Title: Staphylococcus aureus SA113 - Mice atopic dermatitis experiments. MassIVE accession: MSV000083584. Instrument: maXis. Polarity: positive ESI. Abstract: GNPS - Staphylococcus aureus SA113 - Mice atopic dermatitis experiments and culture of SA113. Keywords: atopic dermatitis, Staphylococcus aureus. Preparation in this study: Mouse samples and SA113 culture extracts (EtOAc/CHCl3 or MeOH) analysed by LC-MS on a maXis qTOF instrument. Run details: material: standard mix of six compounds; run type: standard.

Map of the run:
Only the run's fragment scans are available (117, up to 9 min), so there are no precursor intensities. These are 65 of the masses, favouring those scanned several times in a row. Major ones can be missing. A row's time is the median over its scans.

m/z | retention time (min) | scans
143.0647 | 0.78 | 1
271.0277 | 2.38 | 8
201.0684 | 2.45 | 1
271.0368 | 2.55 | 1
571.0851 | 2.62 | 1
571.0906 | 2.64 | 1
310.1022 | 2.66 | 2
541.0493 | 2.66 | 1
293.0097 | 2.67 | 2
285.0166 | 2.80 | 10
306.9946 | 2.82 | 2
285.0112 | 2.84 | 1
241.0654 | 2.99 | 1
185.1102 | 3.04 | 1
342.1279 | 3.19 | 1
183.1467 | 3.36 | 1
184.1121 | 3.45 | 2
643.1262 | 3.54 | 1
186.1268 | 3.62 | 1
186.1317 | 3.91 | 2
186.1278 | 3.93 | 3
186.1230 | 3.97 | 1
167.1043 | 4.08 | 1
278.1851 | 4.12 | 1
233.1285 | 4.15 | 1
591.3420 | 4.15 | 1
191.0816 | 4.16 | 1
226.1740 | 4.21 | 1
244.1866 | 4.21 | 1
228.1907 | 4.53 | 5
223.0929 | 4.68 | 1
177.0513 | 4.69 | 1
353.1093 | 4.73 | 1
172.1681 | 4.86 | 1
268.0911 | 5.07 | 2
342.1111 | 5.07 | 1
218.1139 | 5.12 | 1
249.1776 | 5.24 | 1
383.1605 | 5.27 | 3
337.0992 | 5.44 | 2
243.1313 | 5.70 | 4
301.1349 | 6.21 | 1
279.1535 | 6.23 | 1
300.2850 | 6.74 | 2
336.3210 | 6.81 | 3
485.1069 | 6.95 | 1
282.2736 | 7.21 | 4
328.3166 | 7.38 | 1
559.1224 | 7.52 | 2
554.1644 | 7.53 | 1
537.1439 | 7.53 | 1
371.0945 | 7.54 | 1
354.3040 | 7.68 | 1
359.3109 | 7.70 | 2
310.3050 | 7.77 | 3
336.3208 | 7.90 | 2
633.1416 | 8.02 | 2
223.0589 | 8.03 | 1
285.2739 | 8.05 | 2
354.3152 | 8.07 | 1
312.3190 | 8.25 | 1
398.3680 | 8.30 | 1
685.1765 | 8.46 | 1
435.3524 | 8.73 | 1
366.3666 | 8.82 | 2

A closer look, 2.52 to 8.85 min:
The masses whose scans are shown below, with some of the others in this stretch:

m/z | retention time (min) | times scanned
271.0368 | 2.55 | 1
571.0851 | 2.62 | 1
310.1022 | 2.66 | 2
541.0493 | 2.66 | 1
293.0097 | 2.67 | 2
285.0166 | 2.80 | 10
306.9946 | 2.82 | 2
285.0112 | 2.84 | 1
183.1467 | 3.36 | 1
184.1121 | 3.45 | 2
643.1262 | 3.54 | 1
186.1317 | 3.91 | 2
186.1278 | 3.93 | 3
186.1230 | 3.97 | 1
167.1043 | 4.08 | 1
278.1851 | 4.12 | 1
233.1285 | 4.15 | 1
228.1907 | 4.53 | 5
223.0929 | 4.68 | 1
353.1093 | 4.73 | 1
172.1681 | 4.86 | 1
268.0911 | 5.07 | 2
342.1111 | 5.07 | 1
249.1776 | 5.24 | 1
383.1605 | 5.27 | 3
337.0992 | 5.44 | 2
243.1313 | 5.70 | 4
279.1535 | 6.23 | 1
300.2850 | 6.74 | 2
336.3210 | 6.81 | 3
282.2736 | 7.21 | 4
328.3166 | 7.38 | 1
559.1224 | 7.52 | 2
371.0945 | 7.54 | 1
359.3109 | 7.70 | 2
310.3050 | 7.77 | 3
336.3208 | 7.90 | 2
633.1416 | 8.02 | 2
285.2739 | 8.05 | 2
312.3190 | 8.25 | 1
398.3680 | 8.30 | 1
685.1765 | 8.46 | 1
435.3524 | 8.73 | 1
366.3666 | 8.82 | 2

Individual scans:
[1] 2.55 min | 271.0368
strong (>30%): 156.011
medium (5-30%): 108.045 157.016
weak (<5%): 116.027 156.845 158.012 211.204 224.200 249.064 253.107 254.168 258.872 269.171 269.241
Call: Formula candidates: C10H11N2O5S+, score 0.76. The first would be C10H10N2O5S as [M+H]+. Under C10H11N2O5S+: peaks explained: 156.011 C6H6NO2S+, 108.045 C6H6NO+. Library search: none.

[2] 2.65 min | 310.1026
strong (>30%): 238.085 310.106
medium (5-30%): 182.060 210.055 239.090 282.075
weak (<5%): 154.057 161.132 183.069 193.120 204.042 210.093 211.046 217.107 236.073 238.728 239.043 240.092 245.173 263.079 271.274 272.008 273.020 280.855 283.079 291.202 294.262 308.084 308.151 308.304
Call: Best ion formula, uncertain: C18H16NO4+.
Peak formulas, by exact mass: 182.060: C12H8NO+ | 210.055: C13H8NO2+ | 238.085: C15H12NO2+ (loss of C3H4O2) | 282.075: C16H12NO4+ (loss of C2H4) | 310.106: precursor

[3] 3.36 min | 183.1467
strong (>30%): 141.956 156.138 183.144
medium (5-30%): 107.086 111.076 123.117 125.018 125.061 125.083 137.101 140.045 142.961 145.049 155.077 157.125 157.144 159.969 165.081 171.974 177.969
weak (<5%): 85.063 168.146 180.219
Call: Precursor loses HCN to 156.138. Formula: undetermined. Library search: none.

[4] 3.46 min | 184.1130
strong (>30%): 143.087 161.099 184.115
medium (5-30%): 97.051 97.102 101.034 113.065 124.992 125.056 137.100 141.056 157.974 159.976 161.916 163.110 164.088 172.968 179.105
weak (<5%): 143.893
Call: Formula: undetermined. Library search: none.

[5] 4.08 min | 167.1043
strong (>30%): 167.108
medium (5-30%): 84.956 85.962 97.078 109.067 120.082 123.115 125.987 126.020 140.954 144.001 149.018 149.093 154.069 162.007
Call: Precursor loses CO2 to 123.115. Formula: undetermined. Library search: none.

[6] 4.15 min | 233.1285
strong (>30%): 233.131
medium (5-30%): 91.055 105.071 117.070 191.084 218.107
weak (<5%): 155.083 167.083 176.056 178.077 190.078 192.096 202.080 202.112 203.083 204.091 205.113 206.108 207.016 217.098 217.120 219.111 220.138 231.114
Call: The ion at 117.070 would be the monomer if this is a proton-bound dimer. Precursor loses C3H6 to 191.084, C6H6 to 155.083. Fragments with one fitting formula: 105.071 C8H9+, 91.055 C7H7+. Commonly read as 91.055 (benzyl or tropylium), though other structures fit. Formula candidates: C13H17N2O2+, score 0.23; C16H18Na+, score 0.08. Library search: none.

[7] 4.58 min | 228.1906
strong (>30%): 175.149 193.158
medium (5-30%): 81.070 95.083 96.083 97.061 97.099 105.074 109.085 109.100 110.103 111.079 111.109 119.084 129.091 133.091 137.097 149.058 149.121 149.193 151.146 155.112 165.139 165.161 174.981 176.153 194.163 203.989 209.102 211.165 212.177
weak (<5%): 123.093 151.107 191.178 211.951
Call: Precursor loses NH3 to 211.165. Formula: undetermined. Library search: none.

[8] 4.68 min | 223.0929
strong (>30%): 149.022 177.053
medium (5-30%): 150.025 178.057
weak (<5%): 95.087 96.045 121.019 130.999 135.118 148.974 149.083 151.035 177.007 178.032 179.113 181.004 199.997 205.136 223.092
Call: Precursor loses C2H6O to 177.053. Formula: undetermined. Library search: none.

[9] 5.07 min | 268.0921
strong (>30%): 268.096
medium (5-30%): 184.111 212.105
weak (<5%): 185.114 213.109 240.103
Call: Formula candidates: C9H19NO6P+, score 0.23. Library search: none.

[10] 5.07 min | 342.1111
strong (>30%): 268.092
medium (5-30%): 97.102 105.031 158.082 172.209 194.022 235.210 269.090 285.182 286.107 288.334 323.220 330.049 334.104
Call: Fragments with one fitting formula: 97.102 C7H13+. Formula candidates: C13H21NNaO8+, score 0.13. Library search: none.

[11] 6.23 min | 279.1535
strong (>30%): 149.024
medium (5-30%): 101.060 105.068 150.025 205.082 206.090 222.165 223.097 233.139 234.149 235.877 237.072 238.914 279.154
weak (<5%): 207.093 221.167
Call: Formula: undetermined. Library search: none.

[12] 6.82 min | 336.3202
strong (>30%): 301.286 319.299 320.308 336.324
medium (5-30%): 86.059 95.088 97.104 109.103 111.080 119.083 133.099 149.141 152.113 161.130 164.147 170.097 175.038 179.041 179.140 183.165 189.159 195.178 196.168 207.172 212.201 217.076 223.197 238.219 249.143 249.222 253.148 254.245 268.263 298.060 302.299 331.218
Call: Precursor loses NH3 to 319.299, H2O + NH3 to 301.286. Fragments with one fitting formula: 86.059 C4H8NO+. Formula: undetermined. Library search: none.

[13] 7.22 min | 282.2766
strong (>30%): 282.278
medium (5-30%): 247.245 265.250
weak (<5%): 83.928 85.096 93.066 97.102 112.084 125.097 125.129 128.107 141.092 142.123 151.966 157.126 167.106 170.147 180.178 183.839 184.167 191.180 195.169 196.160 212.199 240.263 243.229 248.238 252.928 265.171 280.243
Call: Composition C18H36NO+; not identified further.

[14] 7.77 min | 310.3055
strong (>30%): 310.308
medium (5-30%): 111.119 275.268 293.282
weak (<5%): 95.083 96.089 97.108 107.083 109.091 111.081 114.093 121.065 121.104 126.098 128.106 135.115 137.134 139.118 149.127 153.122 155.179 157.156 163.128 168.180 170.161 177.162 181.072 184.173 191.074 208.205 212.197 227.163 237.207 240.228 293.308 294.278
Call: Tentatively the lipid FA 20:1 amide (C20H39NO, [M+H]+).

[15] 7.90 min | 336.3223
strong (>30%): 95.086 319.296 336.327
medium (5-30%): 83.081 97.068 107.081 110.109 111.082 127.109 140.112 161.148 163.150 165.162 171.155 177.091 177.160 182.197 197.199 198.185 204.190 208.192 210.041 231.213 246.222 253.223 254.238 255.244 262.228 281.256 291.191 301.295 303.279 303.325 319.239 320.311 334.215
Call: Precursor loses NH3 to 319.296. Fragments with one fitting formula: 95.086 C7H11+. Formula: undetermined. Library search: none.

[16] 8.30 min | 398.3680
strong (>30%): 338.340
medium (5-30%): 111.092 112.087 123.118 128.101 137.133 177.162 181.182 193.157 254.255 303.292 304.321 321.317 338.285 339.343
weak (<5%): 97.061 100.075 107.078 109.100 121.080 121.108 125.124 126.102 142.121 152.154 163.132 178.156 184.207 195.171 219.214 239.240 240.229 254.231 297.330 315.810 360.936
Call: Fragments with one fitting formula: 137.133 C10H17+, 123.118 C9H15+, 111.092 C6H11N2+. Formula: undetermined. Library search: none.

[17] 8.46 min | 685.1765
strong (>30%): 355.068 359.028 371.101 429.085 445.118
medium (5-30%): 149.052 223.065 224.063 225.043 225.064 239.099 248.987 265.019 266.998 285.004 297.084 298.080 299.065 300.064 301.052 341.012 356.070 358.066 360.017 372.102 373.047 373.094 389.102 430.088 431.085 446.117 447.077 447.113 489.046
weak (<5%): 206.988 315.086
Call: Reads as siloxane background ion.

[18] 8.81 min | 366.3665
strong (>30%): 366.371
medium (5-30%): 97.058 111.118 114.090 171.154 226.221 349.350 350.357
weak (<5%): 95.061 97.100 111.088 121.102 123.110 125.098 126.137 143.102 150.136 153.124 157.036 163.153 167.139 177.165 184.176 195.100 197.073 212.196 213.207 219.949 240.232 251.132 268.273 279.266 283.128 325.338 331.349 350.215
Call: Fragments with one fitting formula: 121.102 C9H13+, 111.118 C8H15+, 95.061 C5H7N2+. Formula: undetermined. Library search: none.

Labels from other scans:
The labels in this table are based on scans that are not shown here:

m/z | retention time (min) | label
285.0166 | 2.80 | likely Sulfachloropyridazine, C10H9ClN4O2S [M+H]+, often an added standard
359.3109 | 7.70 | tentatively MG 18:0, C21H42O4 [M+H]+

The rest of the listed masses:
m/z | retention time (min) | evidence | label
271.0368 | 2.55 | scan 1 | not assigned
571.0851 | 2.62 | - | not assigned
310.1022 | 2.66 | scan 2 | tentatively C18H16NO4+
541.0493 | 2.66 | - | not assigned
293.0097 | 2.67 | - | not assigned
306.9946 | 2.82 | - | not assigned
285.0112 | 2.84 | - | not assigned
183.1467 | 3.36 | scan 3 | not assigned
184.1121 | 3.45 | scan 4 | not assigned
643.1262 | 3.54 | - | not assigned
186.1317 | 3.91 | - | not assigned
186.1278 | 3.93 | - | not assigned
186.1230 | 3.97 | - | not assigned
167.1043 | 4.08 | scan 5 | not assigned
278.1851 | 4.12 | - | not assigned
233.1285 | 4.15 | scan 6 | not assigned
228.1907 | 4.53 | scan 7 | not assigned
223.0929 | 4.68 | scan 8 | not assigned
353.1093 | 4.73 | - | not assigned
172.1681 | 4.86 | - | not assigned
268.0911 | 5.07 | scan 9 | not assigned
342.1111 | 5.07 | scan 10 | not assigned
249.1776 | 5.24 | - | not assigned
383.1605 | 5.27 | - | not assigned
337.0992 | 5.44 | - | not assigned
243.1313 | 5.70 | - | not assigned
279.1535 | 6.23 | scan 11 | not assigned
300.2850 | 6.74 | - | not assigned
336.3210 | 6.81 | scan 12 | not assigned
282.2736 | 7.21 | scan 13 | probably C18H36NO+
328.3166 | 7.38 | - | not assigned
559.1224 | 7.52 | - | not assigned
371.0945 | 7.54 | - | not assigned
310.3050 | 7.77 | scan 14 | tentatively FA 20:1 amide, C20H39NO [M+H]+
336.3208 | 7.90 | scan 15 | not assigned
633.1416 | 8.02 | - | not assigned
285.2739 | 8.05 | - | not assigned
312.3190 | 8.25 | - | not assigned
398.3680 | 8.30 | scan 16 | not assigned
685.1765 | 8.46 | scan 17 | probably a siloxane background ion
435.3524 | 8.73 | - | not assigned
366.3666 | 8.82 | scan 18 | not assigned